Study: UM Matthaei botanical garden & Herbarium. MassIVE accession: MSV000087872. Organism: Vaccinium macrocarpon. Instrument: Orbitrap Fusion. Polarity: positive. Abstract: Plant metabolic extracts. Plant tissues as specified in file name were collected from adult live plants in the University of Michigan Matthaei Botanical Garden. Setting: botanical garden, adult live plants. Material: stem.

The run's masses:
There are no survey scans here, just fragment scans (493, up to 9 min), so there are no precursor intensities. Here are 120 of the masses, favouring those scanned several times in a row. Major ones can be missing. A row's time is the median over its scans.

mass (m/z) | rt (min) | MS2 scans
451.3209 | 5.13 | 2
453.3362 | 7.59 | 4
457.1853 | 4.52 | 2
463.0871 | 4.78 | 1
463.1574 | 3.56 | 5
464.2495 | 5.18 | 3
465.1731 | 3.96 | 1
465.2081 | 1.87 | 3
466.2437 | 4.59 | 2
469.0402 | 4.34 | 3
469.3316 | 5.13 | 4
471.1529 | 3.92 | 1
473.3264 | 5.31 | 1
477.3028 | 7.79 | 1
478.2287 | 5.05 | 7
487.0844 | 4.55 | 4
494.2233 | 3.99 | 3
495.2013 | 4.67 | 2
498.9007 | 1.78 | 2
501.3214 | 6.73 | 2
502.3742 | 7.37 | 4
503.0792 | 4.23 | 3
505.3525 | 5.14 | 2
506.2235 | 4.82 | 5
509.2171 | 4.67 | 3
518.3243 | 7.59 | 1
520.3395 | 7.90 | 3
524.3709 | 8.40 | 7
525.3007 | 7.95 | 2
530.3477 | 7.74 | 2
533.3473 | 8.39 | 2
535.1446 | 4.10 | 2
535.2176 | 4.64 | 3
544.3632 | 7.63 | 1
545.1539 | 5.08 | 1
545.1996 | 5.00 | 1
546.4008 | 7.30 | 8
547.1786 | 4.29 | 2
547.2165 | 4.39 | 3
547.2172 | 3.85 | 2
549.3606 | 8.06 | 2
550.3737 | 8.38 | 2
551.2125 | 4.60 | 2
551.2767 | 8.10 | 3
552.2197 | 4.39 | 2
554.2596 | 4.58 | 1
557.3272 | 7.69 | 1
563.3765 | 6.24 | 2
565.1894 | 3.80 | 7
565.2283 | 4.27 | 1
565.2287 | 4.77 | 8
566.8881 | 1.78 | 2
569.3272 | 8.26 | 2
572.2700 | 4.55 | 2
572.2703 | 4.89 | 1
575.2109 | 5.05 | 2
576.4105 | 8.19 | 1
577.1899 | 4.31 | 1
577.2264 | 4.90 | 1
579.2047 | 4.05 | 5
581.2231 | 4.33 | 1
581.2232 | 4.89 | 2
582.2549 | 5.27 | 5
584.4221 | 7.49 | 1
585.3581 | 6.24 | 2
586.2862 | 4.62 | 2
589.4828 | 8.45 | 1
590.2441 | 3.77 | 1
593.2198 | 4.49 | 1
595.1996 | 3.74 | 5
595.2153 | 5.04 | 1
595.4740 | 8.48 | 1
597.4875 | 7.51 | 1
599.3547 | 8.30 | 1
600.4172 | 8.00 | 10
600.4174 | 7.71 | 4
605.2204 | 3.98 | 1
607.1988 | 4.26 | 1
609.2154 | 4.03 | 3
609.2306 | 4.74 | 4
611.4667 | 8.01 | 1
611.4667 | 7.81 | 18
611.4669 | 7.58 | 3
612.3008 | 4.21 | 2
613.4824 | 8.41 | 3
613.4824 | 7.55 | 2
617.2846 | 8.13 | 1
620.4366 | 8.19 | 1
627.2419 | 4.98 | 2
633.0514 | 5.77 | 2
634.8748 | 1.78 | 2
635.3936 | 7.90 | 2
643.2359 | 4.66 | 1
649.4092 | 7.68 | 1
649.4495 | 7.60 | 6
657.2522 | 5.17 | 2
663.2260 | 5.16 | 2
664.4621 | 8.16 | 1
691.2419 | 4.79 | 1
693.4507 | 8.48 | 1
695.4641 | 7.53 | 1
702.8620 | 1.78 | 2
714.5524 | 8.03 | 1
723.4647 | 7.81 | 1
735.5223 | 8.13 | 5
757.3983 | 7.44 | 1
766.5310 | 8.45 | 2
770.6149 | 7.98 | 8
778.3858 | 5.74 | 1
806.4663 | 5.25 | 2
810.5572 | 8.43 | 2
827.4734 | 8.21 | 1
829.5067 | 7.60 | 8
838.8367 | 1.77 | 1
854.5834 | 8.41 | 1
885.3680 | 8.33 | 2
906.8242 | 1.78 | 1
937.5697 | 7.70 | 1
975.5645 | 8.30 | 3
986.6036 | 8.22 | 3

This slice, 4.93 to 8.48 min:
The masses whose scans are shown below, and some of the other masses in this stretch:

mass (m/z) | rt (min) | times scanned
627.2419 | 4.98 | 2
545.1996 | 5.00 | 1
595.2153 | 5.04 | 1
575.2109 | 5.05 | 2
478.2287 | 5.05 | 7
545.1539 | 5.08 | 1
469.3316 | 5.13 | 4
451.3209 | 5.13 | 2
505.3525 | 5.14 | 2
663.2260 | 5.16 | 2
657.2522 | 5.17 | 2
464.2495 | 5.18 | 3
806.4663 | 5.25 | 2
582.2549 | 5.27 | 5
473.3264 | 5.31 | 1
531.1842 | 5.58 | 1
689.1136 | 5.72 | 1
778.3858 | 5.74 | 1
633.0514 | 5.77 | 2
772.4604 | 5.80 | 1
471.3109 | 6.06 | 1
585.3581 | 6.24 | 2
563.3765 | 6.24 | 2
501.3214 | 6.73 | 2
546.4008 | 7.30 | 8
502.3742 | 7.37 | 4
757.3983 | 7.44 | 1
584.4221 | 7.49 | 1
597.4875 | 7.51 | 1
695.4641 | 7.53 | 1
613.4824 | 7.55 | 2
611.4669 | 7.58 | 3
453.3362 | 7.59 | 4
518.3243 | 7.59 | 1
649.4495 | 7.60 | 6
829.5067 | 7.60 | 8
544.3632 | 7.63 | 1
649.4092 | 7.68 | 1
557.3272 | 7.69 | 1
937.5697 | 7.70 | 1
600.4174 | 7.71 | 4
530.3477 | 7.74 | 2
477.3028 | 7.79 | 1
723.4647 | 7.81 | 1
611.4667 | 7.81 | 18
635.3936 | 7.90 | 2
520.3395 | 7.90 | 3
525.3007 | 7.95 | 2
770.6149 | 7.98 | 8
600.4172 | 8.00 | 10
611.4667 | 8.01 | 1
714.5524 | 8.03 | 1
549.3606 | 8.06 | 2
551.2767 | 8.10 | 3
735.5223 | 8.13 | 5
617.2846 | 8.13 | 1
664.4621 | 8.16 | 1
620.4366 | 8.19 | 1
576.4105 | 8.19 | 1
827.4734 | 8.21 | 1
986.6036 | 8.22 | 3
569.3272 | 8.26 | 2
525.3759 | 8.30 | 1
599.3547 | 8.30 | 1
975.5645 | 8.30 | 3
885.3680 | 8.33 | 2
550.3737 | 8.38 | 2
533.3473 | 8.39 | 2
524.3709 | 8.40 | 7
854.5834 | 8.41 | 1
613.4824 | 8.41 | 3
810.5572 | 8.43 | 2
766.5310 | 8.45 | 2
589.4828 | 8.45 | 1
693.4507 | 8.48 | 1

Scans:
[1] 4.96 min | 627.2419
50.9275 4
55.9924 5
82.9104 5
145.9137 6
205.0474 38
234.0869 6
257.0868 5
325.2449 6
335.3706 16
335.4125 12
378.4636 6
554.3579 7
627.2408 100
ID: Best ion formula, uncertain: C31H40NaO12+.

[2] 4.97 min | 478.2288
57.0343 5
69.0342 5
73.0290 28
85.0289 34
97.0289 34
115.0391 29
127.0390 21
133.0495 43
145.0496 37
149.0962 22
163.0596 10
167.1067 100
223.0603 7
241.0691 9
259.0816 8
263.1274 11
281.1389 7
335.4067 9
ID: Likely formula C21H32O11 ([M+NH4]+, ion C21H36NO11+).
Chance of each structure for C21H32O11 [M+NH4]+: C=C(C)C1CC=C(C(=O)OC2OC(COC3OCC(O)C(O)C3O)C(O)C(O)C2O)CC1 0.05 | CC1(C)C2CC=C(C(=O)OC3OC(COC4OCC(O)C(O)C4O)C(O)C(O)C3O)C1C2 0.05 | something else 0.90
Peak formulas, by exact mass: m/z 57.0343 C3H5O+ | m/z 69.0342 C4H5O+ | m/z 73.0290 C3H5O2+ | m/z 85.0289 C4H5O2+ | m/z 97.0289 C5H5O2+ | m/z 115.0391 C5H7O3+ | m/z 127.0390 C6H7O3+ | m/z 133.0495 C5H9O4+ | m/z 145.0496 C6H9O4+ | m/z 149.0962 C10H13O+ | m/z 163.0596 C6H11O5+ | m/z 167.1067 C10H15O2+ | m/z 223.0603 C11H11O5+ | m/z 259.0816 C11H15O7+ | m/z 281.1389 C15H21O5+ (C6H15NO6 lost)

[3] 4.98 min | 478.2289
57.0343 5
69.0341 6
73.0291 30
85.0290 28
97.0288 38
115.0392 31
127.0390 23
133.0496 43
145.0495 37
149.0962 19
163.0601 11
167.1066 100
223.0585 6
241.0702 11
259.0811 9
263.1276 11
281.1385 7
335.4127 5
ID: Likely formula C21H32O11 ([M+NH4]+, ion C21H36NO11+).
Chance of each structure for C21H32O11 [M+NH4]+: C=C(C)C1CC=C(C(=O)OC2OC(COC3OCC(O)C(O)C3O)C(O)C(O)C2O)CC1 0.05 | CC1(C)C2CC=C(C(=O)OC3OC(COC4OCC(O)C(O)C4O)C(O)C(O)C3O)C1C2 0.05 | something else 0.90
Peak formulas, by exact mass: m/z 57.0343 C3H5O+ | m/z 69.0341 C4H5O+ | m/z 73.0291 C3H5O2+ | m/z 85.0290 C4H5O2+ | m/z 97.0288 C5H5O2+ | m/z 115.0392 C5H7O3+ | m/z 127.0390 C6H7O3+ | m/z 133.0496 C5H9O4+ | m/z 145.0495 C6H9O4+ | m/z 149.0962 C10H13O+ | m/z 163.0601 C6H11O5+ | m/z 167.1066 C10H15O2+ | m/z 241.0702 C11H13O6+ | m/z 259.0811 C11H15O7+ | m/z 281.1385 C15H21O5+ (C6H15NO6 lost)

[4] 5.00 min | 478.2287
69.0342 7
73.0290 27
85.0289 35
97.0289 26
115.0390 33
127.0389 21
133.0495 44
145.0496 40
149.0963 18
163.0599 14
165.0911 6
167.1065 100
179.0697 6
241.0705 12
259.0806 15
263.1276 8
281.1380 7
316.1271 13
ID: Likely formula C21H32O11 ([M+NH4]+, ion C21H36NO11+).
Chance of each structure for C21H32O11 [M+NH4]+: C=C(C)C1CC=C(C(=O)OC2OC(COC3OCC(O)C(O)C3O)C(O)C(O)C2O)CC1 0.05 | CC1(C)C2CC=C(C(=O)OC3OC(COC4OCC(O)C(O)C4O)C(O)C(O)C3O)C1C2 0.05 | something else 0.90
Peak formulas, by exact mass: m/z 69.0342 C4H5O+ | m/z 73.0290 C3H5O2+ | m/z 85.0289 C4H5O2+ | m/z 97.0289 C5H5O2+ | m/z 115.0390 C5H7O3+ | m/z 127.0389 C6H7O3+ | m/z 133.0495 C5H9O4+ | m/z 145.0496 C6H9O4+ | m/z 149.0963 C10H13O+ | m/z 163.0599 C6H11O5+ | m/z 165.0911 C10H13O2+ | m/z 167.1065 C10H15O2+ | m/z 179.0697 C10H11O3+ | m/z 241.0705 C11H13O6+ | m/z 259.0806 C11H15O7+ | m/z 281.1380 C15H21O5+ (C6H15NO6 lost)

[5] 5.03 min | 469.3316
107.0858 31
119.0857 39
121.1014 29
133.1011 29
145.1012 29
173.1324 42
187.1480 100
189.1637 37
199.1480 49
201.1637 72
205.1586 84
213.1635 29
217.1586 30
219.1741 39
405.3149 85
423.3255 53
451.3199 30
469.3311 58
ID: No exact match. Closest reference: a known compound, C=C(C)C1CCC2(C(=O)O)CCC3(C)C(CCC4C5(C)CCC(=O)C(C)(C)C5C(O)CC43C)C12 ([M+H]+ 471.3469), shifted by -2.0157 (-H2). That gives C30H44O4 ([M+H]+). Suggests two fewer hydrogens (one more ring or double bond). The link is tentative.
Peak formulas, by exact mass: m/z 107.0858 C8H11+ | m/z 119.0857 C9H11+ | m/z 121.1014 C9H13+ | m/z 133.1011 C10H13+ | m/z 145.1012 C11H13+ | m/z 173.1324 C13H17+ | m/z 187.1480 C14H19+ | m/z 189.1637 C14H21+ | m/z 199.1480 C15H19+ | m/z 201.1637 C15H21+ | m/z 205.1586 C14H21O+ | m/z 213.1635 C16H21+ | m/z 217.1586 C15H21O+ | m/z 219.1741 C15H23O+ | m/z 405.3149 C29H41O+ (CH2O2 + H2O lost) | m/z 451.3199 C30H43O3+ (H2O lost) | m/z 469.3311 precursor

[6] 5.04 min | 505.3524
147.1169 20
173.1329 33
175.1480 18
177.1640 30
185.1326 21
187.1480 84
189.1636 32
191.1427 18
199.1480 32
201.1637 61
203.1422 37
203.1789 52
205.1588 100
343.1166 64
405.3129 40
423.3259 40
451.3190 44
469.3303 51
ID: Likely formula C30H48O6 ([M+H]+, ion C30H49O6+).
Chance of each structure for C30H48O6 [M+H]+: Myrianthic acid, CC1CCC2(C(=O)O)CCC3(C)C(=CCC4C5(C)CC(O)C(O)C(C)(CO)C5CCC43C)C2C1(C)O 0.15 | Arjungenin, CC1(C)CCC2(C(=O)O)CCC3(C)C(=CCC4C5(C)CC(O)C(O)C(C)(CO)C5CCC43C)C2C1O 0.10 | 1,2,3,19-Tetrahydroxyurs-12-en-28-oic acid, CC1CCC2(C(=O)O)CCC3(C)C(=CCC4C5(C)C(O)C(O)C(O)C(C)(C)C5CCC43C)C2C1(C)O 0.04 | something else 0.71
Peak formulas, by exact mass: m/z 147.1169 C11H15+ | m/z 173.1329 C13H17+ | m/z 175.1480 C13H19+ | m/z 177.1640 C13H21+ | m/z 185.1326 C14H17+ | m/z 187.1480 C14H19+ | m/z 189.1636 C14H21+ | m/z 191.1427 C13H19O+ | m/z 199.1480 C15H19+ | m/z 201.1637 C15H21+ | m/z 203.1422 C14H19O+ | m/z 203.1789 C15H23+ | m/z 205.1588 C14H21O+ | m/z 423.3259 C29H43O2+ | m/z 451.3190 C30H43O3+ (3 H2O lost) | m/z 469.3303 C30H45O4+ (2 H2O lost)

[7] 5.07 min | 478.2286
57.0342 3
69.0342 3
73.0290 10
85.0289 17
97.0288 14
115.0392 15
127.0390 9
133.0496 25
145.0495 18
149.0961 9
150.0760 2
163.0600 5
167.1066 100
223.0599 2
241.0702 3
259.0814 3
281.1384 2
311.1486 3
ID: Likely formula C21H32O11 ([M+NH4]+, ion C21H36NO11+).
Chance of each structure for C21H32O11 [M+NH4]+: C=C(C)C1CC=C(C(=O)OC2OC(COC3OCC(O)C(O)C3O)C(O)C(O)C2O)CC1 0.05 | CC1(C)C2CC=C(C(=O)OC3OC(COC4OCC(O)C(O)C4O)C(O)C(O)C3O)C1C2 0.05 | something else 0.90
Peak formulas, by exact mass: m/z 73.0290 C3H5O2+ | m/z 85.0289 C4H5O2+ | m/z 97.0288 C5H5O2+ | m/z 115.0392 C5H7O3+ | m/z 127.0390 C6H7O3+ | m/z 133.0496 C5H9O4+ | m/z 145.0495 C6H9O4+ | m/z 149.0961 C10H13O+ | m/z 163.0600 C6H11O5+ | m/z 167.1066 C10H15O2+

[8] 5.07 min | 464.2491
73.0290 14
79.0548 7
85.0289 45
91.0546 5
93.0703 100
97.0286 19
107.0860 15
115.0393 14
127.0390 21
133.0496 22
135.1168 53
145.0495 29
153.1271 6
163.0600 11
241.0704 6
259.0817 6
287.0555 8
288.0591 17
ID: C21H34O10, seen as [M+NH4]+. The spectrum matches [(1S,5R)-6,6-Dimethylbicyclo[3.1.1]hept-2-en-2-yl]methyl 6-O-alpha-L-arabinopyranosyl-beta-D-glucopyranoside, CC1(C)C2CC=C(COC3OC(COC4OCC(O)C(O)C4O)C(O)C(O)C3O)C1C2 (MSI level 2). No standard was run, so an isomer is possible.
Peak formulas, by exact mass: m/z 73.0290 C3H5O2+ | m/z 79.0548 C6H7+ | m/z 85.0289 C4H5O2+ | m/z 91.0546 C7H7+ | m/z 93.0703 C7H9+ | m/z 97.0286 C5H5O2+ | m/z 107.0860 C8H11+ | m/z 115.0393 C5H7O3+ | m/z 127.0390 C6H7O3+ | m/z 133.0496 C5H9O4+ | m/z 135.1168 C10H15+ | m/z 145.0495 C6H9O4+ | m/z 153.1271 C10H17O+ | m/z 163.0600 C6H11O5+ | m/z 241.0704 C11H13O6+ | m/z 259.0817 C11H15O7+

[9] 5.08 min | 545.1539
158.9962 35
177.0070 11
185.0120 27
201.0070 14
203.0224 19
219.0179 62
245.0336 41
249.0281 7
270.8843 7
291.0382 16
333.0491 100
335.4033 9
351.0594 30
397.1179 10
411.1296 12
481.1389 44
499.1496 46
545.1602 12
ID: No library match. Formula: undetermined. Mass differences fit CH2O2 to 499.1496, CH2O2 + H2O to 481.1389.

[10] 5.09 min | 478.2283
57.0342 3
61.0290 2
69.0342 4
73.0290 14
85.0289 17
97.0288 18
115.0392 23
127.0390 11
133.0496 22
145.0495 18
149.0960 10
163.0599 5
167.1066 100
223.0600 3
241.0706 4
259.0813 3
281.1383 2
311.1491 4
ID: Likely formula C21H32O11 ([M+NH4]+, ion C21H36NO11+).
Chance of each structure for C21H32O11 [M+NH4]+: C=C(C)C1CC=C(C(=O)OC2OC(COC3OCC(O)C(O)C3O)C(O)C(O)C2O)CC1 0.05 | CC1(C)C2CC=C(C(=O)OC3OC(COC4OCC(O)C(O)C4O)C(O)C(O)C3O)C1C2 0.05 | something else 0.90
Peak formulas, by exact mass: m/z 69.0342 C4H5O+ | m/z 73.0290 C3H5O2+ | m/z 85.0289 C4H5O2+ | m/z 97.0288 C5H5O2+ | m/z 115.0392 C5H7O3+ | m/z 127.0390 C6H7O3+ | m/z 133.0496 C5H9O4+ | m/z 145.0495 C6H9O4+ | m/z 149.0960 C10H13O+ | m/z 163.0599 C6H11O5+ | m/z 167.1066 C10H15O2+ | m/z 241.0706 C11H13O6+

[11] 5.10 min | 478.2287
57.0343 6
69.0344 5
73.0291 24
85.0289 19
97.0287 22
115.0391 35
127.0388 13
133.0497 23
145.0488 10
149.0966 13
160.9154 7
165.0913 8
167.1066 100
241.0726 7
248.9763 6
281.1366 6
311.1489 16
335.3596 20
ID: Likely formula C21H32O11 ([M+NH4]+, ion C21H36NO11+).
Chance of each structure for C21H32O11 [M+NH4]+: C=C(C)C1CC=C(C(=O)OC2OC(COC3OCC(O)C(O)C3O)C(O)C(O)C2O)CC1 0.05 | CC1(C)C2CC=C(C(=O)OC3OC(COC4OCC(O)C(O)C4O)C(O)C(O)C3O)C1C2 0.05 | something else 0.90
Peak formulas, by exact mass: m/z 57.0343 C3H5O+ | m/z 69.0344 C4H5O+ | m/z 73.0291 C3H5O2+ | m/z 85.0289 C4H5O2+ | m/z 97.0287 C5H5O2+ | m/z 115.0391 C5H7O3+ | m/z 127.0388 C6H7O3+ | m/z 133.0497 C5H9O4+ | m/z 145.0488 C6H9O4+ | m/z 149.0966 C10H13O+ | m/z 165.0913 C10H13O2+ | m/z 167.1066 C10H15O2+ | m/z 311.1489 C16H23O6+ (C5H13NO5 lost)

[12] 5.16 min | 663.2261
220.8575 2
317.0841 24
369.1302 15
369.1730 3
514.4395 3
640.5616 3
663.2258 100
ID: Composition C30H40NaO15+; not identified further.
Peak formulas, by exact mass: m/z 317.0841 C11H18NaO9+ | m/z 369.1302 C19H22NaO6+ | m/z 663.2258 precursor

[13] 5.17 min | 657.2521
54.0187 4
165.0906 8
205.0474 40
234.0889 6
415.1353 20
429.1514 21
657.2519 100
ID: Likely formula C32H42O13 ([M+Na]+, ion C32H42NaO13+).
Chance of each structure for C32H42O13 [M+Na]+: COc1cc(C(O)C(CO)Oc2c(OC)cc(C(O)C(CO)Oc3c(OC)cc(CCCO)cc3OC)cc2OC)ccc1O (in silico) 0.13 | something else 0.87
Peak formulas, by exact mass: m/z 165.0906 C10H13O2+ | m/z 205.0474 C9H10NaO4+ | m/z 234.0889 C13H14O4+• | m/z 415.1353 C20H24NaO8+ | m/z 429.1514 C21H26NaO8+ | m/z 657.2519 precursor

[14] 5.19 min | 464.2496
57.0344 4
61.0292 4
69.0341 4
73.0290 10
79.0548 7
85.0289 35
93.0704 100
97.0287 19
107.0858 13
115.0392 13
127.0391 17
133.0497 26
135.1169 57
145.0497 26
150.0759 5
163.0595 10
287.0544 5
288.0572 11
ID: Likely formula C21H34O10 ([M+NH4]+, ion C21H38NO10+).
Chance of each structure for C21H34O10 [M+NH4]+: CC1(C)C2CC=C(COC3OC(COC4OCC(O)(CO)C4O)C(O)C(O)C3O)C1C2 0.07 | CC1(C)C2CC=C(COC3OC(COC4OC(CO)C(O)C4O)C(O)C(O)C3O)C1C2 0.06 | CC1(C)C2C=C(COC3OC(COC4OCC(O)(CO)C4O)C(O)C(O)C3O)CC1C2 0.06 | CC1(C)C2CC=C(COC3OC(COC4OCC(O)C(O)C4O)C(O)C(O)C3O)C1C2 0.05 | something else 0.76
Peak formulas, by exact mass: m/z 57.0344 C3H5O+ | m/z 61.0292 C2H5O2+ | m/z 73.0290 C3H5O2+ | m/z 79.0548 C6H7+ | m/z 85.0289 C4H5O2+ | m/z 93.0704 C7H9+ | m/z 97.0287 C5H5O2+ | m/z 107.0858 C8H11+ | m/z 115.0392 C5H7O3+ | m/z 127.0391 C6H7O3+ | m/z 133.0497 C5H9O4+ | m/z 135.1169 C10H15+ | m/z 145.0497 C6H9O4+ | m/z 150.0759 C5H12NO4+ | m/z 163.0595 C6H11O5+

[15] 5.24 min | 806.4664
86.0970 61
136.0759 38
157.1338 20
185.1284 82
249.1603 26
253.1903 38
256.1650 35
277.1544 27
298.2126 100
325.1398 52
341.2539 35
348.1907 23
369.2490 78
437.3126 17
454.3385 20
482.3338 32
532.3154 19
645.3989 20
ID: Composition C43H68NO13+; not identified further. This scan alone may not settle the call.

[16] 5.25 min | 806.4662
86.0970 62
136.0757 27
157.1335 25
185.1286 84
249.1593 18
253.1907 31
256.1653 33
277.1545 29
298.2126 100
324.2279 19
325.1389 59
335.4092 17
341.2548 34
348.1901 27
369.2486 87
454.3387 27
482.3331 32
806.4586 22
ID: Likely formula C43H67NO13 ([M+H]+, ion C43H68NO13+). This scan alone may not settle the call.
Peak formulas, by exact mass: m/z 86.0970 C5H12N+ | m/z 136.0757 C8H10NO+ | m/z 369.2486 C17H37O8+ | m/z 454.3387 C22H48NO8+ | m/z 482.3331 C23H48NO9+

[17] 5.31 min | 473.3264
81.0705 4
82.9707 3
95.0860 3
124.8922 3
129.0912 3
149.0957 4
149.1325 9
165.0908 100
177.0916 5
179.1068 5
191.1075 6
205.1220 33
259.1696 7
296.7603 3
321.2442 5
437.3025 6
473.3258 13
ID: Composition C29H45O5+; not identified further.
Peak formulas, by exact mass: m/z 149.1325 C11H17+ | m/z 165.0908 C10H13O2+ | m/z 177.0916 C11H13O2+ | m/z 179.1068 C11H15O2+ | m/z 191.1075 C12H15O2+ | m/z 205.1220 C13H17O2+ | m/z 259.1696 C17H23O2+ | m/z 321.2442 C20H33O3+ (C9H12O2 lost) | m/z 473.3258 precursor

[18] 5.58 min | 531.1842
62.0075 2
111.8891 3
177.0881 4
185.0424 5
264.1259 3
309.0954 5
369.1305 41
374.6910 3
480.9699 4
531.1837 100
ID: Best ion formula, uncertain: C25H32NaO11+.
Peak formulas, by exact mass: m/z 177.0881 C9H14NaO2+ | m/z 185.0424 C6H10NaO5+ | m/z 309.0954 C13H18NaO7+ | m/z 369.1305 C19H22NaO6+ (C6H10O5 lost) | m/z 531.1837 precursor

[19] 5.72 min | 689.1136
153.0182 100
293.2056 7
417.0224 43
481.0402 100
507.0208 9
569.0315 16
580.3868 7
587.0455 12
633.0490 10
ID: Best ion formula, uncertain: C34H25O16+.
Peak formulas, by exact mass: m/z 153.0182 C7H5O4+ | m/z 481.0402 C23H13O12+ | m/z 587.0455 C29H15O14+ (C5H10O2 lost) | m/z 633.0490 C30H17O16+ (C4H8 lost)

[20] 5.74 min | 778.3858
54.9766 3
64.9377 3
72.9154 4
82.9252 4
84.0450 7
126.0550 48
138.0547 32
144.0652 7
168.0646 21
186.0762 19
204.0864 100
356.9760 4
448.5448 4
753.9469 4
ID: Best ion formula, uncertain: C36H60NO17+.
Peak formulas, by exact mass: m/z 84.0450 C4H6NO+ | m/z 126.0550 C6H8NO2+ | m/z 138.0547 C7H8NO2+ | m/z 144.0652 C6H10NO3+ | m/z 186.0762 C8H12NO4+ | m/z 204.0864 C8H14NO5+

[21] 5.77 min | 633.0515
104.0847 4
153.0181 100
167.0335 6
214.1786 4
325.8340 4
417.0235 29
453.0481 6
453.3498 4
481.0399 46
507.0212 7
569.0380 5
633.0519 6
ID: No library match. Tentative formulas, best first: C30H17O16+ 0.62. Top candidate: [M+H]+ of C30H16O16. Assuming C30H17O16+: fragment formulas: 481.0399 C23H13O12+, 453.0481 C22H13O11+, 153.0181 C7H5O4+.

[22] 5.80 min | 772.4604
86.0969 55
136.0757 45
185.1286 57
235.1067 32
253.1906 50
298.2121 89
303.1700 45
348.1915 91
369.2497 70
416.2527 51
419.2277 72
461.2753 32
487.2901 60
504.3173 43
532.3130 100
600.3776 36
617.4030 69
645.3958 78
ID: Best ion formula, uncertain: C39H62N7O9+.
Peak formulas, by exact mass: m/z 86.0969 C5H12N+ | m/z 136.0757 C8H10NO+ | m/z 185.1286 C9H17N2O2+ | m/z 253.1906 C14H25N2O2+ | m/z 298.2121 C15H28N3O3+ | m/z 303.1700 C17H23N2O3+ | m/z 348.1915 C18H26N3O4+ | m/z 532.3130 C27H42N5O6+ | m/z 645.3958 C33H53N6O7+ (C6H9NO2 lost)

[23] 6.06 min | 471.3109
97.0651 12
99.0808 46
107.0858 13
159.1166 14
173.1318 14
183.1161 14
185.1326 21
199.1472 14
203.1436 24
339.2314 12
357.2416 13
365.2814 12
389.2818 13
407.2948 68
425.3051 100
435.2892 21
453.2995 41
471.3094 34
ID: Composition C29H43O5+; not identified further.
Peak formulas, by exact mass: m/z 97.0651 C6H9O+ | m/z 99.0808 C6H11O+ | m/z 107.0858 C8H11+ | m/z 159.1166 C12H15+ | m/z 173.1318 C13H17+ | m/z 183.1161 C14H15+ | m/z 185.1326 C14H17+ | m/z 203.1436 C14H19O+ | m/z 339.2314 C23H31O2+ (C6H12O3 lost) | m/z 357.2416 C23H33O3+ (C6H10O2 lost) | m/z 407.2948 C28H39O2+ (CH2O2 + H2O lost) | m/z 425.3051 C28H41O3+ (CH2O2 lost) | m/z 435.2892 C29H39O3+ (2 H2O lost) | m/z 453.2995 C29H41O4+ (H2O lost) | m/z 471.3094 precursor

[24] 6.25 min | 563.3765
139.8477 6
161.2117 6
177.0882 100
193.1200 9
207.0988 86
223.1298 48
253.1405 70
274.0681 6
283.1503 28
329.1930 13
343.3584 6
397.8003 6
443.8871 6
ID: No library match. Tentative formulas, best first: C27H56NaO10+ 0.57. Top candidate: [M+Na]+ of C27H56O10. Assuming C27H56NaO10+: fragments: 343.3584 C22H47O2+, 329.1930 C15H30NaO6+.

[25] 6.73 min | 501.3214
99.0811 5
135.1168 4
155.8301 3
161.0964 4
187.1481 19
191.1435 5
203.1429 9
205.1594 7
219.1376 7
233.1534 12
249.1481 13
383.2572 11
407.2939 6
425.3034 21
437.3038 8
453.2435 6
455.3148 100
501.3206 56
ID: Composition C30H45O6+; not identified further.
Peak formulas, by exact mass: m/z 99.0811 C6H11O+ | m/z 161.0964 C11H13O+ | m/z 187.1481 C14H19+ | m/z 191.1435 C13H19O+ | m/z 203.1429 C14H19O+ | m/z 205.1594 C14H21O+ | m/z 219.1376 C14H19O2+ | m/z 233.1534 C15H21O2+ | m/z 249.1481 C15H21O3+ | m/z 383.2572 C25H35O3+ (C5H10O3 lost) | m/z 407.2939 C28H39O2+ (C2H6O4 lost) | m/z 425.3034 C28H41O3+ (C2H4O3 lost) | m/z 437.3038 C29H41O3+ (CH2O2 + H2O lost) | m/z 455.3148 C29H43O4+ (CH2O2 lost) | m/z 501.3206 precursor

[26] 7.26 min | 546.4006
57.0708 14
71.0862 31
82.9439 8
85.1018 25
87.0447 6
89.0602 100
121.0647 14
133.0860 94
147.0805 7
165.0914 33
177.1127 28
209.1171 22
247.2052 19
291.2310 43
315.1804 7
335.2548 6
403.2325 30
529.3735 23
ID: Tentatively CCCCCCCCCc1ccc(OCCOCCOCCOCCOCCOCCOCCO)cc1 or a related isomer (C29H52O8, [M+NH4]+).
Chance of each structure for C29H52O8 [M+NH4]+: CCCCCCCCCc1ccc(OCCOCCOCCOCCOCCOCCOCCO)cc1 0.22 | CCCCCCC(C)(C)c1ccc(OCCOCCOCCOCCOCCOCCOCCO)cc1 0.18 | something else 0.60
Peak formulas, by exact mass: m/z 57.0708 C4H9+ | m/z 71.0862 C5H11+ | m/z 85.1018 C6H13+ | m/z 87.0447 C4H7O2+ | m/z 121.0647 C8H9O+ | m/z 147.0805 C10H11O+ | m/z 165.0914 C10H13O2+ | m/z 209.1171 C12H17O3+ | m/z 247.2052 C17H27O+ | m/z 291.2310 C19H31O2+ | m/z 315.1804 C16H27O6+ | m/z 403.2325 C20H35O8+ (C9H21N lost) | m/z 529.3735 C29H53O8+ (NH3 lost)

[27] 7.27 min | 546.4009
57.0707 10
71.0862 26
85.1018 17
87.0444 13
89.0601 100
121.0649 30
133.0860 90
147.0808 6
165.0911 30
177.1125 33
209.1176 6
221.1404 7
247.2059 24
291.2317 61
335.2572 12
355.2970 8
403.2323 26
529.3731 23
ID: Tentatively CCCCCCCCCc1ccc(OCCOCCOCCOCCOCCOCCOCCO)cc1 or a related isomer (C29H52O8, [M+NH4]+).
Chance of each structure for C29H52O8 [M+NH4]+: CCCCCCCCCc1ccc(OCCOCCOCCOCCOCCOCCOCCO)cc1 0.22 | CCCCCCC(C)(C)c1ccc(OCCOCCOCCOCCOCCOCCOCCO)cc1 0.18 | something else 0.60
Peak formulas, by exact mass: m/z 57.0707 C4H9+ | m/z 71.0862 C5H11+ | m/z 85.1018 C6H13+ | m/z 87.0444 C4H7O2+ | m/z 121.0649 C8H9O+ | m/z 147.0808 C10H11O+ | m/z 165.0911 C10H13O2+ | m/z 209.1176 C12H17O3+ | m/z 247.2059 C17H27O+ | m/z 291.2317 C19H31O2+ | m/z 403.2323 C20H35O8+ (C9H21N lost) | m/z 529.3731 C29H53O8+ (NH3 lost)

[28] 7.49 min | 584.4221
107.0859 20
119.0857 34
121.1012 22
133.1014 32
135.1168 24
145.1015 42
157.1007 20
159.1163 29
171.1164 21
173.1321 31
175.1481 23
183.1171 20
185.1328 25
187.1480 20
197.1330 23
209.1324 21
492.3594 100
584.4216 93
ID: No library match. Tentative formulas, best first: C36H59NO3P+ 0.09. By mass alone: 173.1321 C13H17+, 171.1164 C13H15+, 159.1163 C12H15+, 157.1007 C12H13+, 145.1015 C11H13+, 135.1168 C10H15+, 133.1014 C10H13+, 121.1012 C9H13+, 119.0857 C9H11+, 107.0859 C8H11+.

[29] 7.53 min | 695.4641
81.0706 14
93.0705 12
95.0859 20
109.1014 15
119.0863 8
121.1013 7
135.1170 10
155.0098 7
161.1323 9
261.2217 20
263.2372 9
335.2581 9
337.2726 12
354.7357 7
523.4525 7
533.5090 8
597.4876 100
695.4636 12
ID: Likely formula C39H67O8P ([M+H]+, ion C39H68O8P+).
Peak formulas, by exact mass: m/z 81.0706 C6H9+ | m/z 93.0705 C7H9+ | m/z 95.0859 C7H11+ | m/z 109.1014 C8H13+ | m/z 119.0863 C9H11+ | m/z 121.1013 C9H13+ | m/z 135.1170 C10H15+ | m/z 155.0098 C3H8O5P+ | m/z 161.1323 C12H17+ | m/z 261.2217 C18H29O+ | m/z 263.2372 C18H31O+ | m/z 335.2581 C21H35O3+ | m/z 337.2726 C21H37O3+ | m/z 523.4525 C36H59O2+ (C3H9O6P lost) | m/z 597.4876 C39H65O4+ (H3PO4 lost) | m/z 695.4636 precursor

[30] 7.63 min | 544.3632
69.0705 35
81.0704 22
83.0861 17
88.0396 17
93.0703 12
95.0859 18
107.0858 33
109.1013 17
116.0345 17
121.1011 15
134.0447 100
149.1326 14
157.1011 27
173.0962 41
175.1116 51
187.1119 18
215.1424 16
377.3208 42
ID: Likely formula C32H49NO6 ([M+H]+, ion C32H50NO6+).
Peak formulas, by exact mass: m/z 69.0705 C5H9+ | m/z 81.0704 C6H9+ | m/z 83.0861 C6H11+ | m/z 88.0396 C3H6NO2+ | m/z 93.0703 C7H9+ | m/z 95.0859 C7H11+ | m/z 107.0858 C8H11+ | m/z 109.1013 C8H13+ | m/z 116.0345 C4H6NO3+ | m/z 121.1011 C9H13+ | m/z 134.0447 C4H8NO4+ | m/z 149.1326 C11H17+ | m/z 157.1011 C12H13+ | m/z 173.0962 C12H13O+ | m/z 175.1116 C12H15O+ | m/z 187.1119 C13H15O+ | m/z 215.1424 C15H19O+ | m/z 377.3208 C28H41+ (C4H9NO6 lost)

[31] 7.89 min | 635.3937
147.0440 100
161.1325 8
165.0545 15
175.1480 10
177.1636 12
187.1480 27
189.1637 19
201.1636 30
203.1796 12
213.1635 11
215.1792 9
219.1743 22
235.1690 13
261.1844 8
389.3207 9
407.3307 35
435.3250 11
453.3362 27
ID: Likely formula C39H54O7 ([M+H]+, ion C39H55O7+).
Peak formulas, by exact mass: m/z 147.0440 C9H7O2+ | m/z 161.1325 C12H17+ | m/z 165.0545 C9H9O3+ | m/z 175.1480 C13H19+ | m/z 177.1636 C13H21+ | m/z 187.1480 C14H19+ | m/z 189.1637 C14H21+ | m/z 201.1636 C15H21+ | m/z 203.1796 C15H23+ | m/z 213.1635 C16H21+ | m/z 215.1792 C16H23+ | m/z 219.1743 C15H23O+ | m/z 235.1690 C15H23O2+ | m/z 261.1844 C17H25O2+ | m/z 389.3207 C29H41+ | m/z 407.3307 C29H43O+ | m/z 435.3250 C30H43O2+ | m/z 453.3362 C30H45O3+ (C9H10O4 lost)

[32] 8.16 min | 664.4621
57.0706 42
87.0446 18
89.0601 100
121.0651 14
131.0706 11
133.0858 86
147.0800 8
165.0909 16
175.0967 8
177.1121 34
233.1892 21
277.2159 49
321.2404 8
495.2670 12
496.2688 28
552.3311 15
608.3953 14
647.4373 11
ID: Likely formula C34H62O11 ([M+NH4]+, ion C34H66NO11+).
Chance of each structure for C34H62O11 [M+NH4]+: Oxtoxynol-10, CC(C)(C)CC(C)(C)c1ccc(OCCOCCOCCOCCOCCOCCOCCOCCOCCOCCO)cc1 0.48 | CCCCCCCCc1ccc(OCCOCCOCCOCCOCCOCCOCCOCCOCCOCCO)cc1 0.10 | something else 0.42
Peak formulas, by exact mass: m/z 57.0706 C4H9+ | m/z 87.0446 C4H7O2+ | m/z 89.0601 C4H9O2+ | m/z 121.0651 C8H9O+ | m/z 131.0706 C6H11O3+ | m/z 133.0858 C6H13O3+ | m/z 147.0800 C10H11O+ | m/z 165.0909 C10H13O2+ | m/z 175.0967 C8H15O4+ | m/z 177.1121 C8H17O4+ | m/z 233.1892 C16H25O+ | m/z 277.2159 C18H29O2+ | m/z 647.4373 C34H63O11+ (NH3 lost)

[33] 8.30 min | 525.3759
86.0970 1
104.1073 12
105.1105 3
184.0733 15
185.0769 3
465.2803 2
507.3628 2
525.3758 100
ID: Composition C26H55NO7P+; not identified further. What was isolated is the M+1 isotope of that ion.

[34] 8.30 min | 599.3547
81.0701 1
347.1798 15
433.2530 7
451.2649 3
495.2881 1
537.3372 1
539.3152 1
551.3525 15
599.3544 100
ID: Composition C33H52NaO8+; not identified further. This ion alone may not settle the call.

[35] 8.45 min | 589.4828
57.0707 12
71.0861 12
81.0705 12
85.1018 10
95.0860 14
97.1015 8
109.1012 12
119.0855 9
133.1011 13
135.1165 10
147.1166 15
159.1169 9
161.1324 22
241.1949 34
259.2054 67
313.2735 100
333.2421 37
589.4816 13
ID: Likely formula C37H64O5 ([M+H]+, ion C37H65O5+). Likely class: Glycerolipids.
Peak formulas, by exact mass: m/z 57.0707 C4H9+ | m/z 71.0861 C5H11+ | m/z 81.0705 C6H9+ | m/z 85.1018 C6H13+ | m/z 95.0860 C7H11+ | m/z 97.1015 C7H13+ | m/z 109.1012 C8H13+ | m/z 119.0855 C9H11+ | m/z 133.1011 C10H13+ | m/z 135.1165 C10H15+ | m/z 147.1166 C11H15+ | m/z 159.1169 C12H15+ | m/z 161.1324 C12H17+ | m/z 241.1949 C18H25+ | m/z 259.2054 C18H27O+ | m/z 313.2735 C19H37O3+ | m/z 333.2421 C21H33O3+ | m/z 589.4816 precursor

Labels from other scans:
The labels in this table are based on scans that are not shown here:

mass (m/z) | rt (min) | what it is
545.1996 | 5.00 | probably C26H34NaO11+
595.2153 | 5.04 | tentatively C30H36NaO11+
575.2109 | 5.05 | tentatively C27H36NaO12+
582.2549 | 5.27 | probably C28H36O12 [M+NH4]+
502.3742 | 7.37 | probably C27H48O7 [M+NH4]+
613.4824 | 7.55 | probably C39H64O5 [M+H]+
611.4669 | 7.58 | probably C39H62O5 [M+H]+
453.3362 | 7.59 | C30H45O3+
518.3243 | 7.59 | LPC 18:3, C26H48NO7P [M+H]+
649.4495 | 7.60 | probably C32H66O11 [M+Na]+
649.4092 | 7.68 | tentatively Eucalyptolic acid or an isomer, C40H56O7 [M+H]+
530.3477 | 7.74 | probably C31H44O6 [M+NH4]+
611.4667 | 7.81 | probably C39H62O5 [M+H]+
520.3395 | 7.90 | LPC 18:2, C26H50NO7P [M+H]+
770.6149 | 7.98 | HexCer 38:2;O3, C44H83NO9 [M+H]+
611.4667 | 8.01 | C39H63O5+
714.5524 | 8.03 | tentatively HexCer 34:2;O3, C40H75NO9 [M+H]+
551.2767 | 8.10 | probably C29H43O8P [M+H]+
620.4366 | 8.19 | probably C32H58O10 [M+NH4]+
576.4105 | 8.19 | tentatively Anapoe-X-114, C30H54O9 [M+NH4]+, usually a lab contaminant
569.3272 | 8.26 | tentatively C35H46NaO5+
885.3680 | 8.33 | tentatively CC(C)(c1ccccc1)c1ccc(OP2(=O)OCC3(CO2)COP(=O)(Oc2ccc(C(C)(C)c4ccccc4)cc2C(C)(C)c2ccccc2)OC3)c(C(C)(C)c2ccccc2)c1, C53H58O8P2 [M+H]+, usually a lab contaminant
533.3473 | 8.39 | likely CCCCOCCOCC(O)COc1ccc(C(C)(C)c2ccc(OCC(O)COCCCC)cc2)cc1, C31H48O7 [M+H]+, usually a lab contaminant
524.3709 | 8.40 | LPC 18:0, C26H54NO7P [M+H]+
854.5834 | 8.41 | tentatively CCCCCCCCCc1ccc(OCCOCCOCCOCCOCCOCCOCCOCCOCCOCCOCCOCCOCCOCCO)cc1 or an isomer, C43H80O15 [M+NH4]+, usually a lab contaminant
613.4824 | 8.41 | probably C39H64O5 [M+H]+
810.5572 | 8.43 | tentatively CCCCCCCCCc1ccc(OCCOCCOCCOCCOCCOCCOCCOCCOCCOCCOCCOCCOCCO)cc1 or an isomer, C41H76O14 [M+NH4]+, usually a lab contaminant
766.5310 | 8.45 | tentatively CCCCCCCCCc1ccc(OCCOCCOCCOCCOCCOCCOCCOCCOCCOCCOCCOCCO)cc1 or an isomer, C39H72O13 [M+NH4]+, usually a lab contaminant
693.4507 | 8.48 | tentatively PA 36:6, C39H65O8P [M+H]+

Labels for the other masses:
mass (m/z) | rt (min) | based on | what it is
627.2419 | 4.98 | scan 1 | tentatively C31H40NaO12+
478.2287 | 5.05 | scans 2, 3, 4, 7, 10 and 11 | probably C21H32O11 [M+NH4]+
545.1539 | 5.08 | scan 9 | unknown
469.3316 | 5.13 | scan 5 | probably C30H44O4 [M+H]+
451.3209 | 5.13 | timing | probably [M+H-H2O]+ of the molecule that gives 469.3316 (C30H44O4)
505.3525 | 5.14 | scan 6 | probably C30H48O6 [M+H]+
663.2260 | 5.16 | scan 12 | C30H40NaO15+
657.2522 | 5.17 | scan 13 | probably C32H42O13 [M+Na]+
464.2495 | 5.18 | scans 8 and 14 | putatively [(1S,5R)-6,6-Dimethylbicyclo[3.1.1]hept-2-en-2-yl]methyl 6-O-alpha-L-arabinopyranosyl-beta-D-glucopyranoside or an isomer, C21H34O10 [M+NH4]+
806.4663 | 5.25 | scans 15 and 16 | probably C43H67NO13 [M+H]+
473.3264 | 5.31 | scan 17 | C29H45O5+
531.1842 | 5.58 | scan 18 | tentatively C25H32NaO11+
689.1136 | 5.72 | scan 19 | tentatively C34H25O16+
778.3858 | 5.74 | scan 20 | tentatively C36H60NO17+
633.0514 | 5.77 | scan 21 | unknown
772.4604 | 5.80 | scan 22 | tentatively C39H62N7O9+
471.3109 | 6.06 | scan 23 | C29H43O5+
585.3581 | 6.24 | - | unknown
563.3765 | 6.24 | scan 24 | unknown
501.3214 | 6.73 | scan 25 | C30H45O6+
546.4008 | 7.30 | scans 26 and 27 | tentatively CCCCCCCCCc1ccc(OCCOCCOCCOCCOCCOCCOCCO)cc1 or an isomer, C29H52O8 [M+NH4]+, usually a lab contaminant
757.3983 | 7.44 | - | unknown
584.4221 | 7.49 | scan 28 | unknown
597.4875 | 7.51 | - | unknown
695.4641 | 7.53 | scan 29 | probably C39H67O8P [M+H]+
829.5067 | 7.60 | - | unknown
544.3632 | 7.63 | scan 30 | probably C32H49NO6 [M+H]+
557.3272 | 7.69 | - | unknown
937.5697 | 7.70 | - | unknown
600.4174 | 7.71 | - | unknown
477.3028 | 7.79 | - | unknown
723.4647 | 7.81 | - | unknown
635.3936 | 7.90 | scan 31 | probably C39H54O7 [M+H]+
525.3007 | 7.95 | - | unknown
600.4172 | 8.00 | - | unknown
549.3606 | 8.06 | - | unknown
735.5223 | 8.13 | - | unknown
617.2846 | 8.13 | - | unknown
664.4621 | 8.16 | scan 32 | probably C34H62O11 [M+NH4]+
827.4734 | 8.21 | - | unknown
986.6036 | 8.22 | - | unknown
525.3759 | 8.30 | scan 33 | perhaps an isotope peak of C26H55NO7P+
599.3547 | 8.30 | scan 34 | probably C33H52NaO8+
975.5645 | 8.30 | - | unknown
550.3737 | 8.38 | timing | probably [M+NH4]+ of the molecule that gives 533.3473 (C31H48O7), usually a lab contaminant
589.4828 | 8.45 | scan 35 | probably C37H64O5 [M+H]+

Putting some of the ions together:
- At 5.13 min, 2 masses probably come from one molecule, C30H44O4: 469.3316 [M+H]+ and 451.3209 [M+H-H2O]+.
- At 8.39 min, 2 masses probably come from one molecule, likely CCCCOCCOCC(O)COc1ccc(C(C)(C)c2ccc(OCC(O)COCCCC)cc2)cc1 (C31H48O7), usually a lab contaminant: 533.3473 [M+H]+ and 550.3737 [M+NH4]+.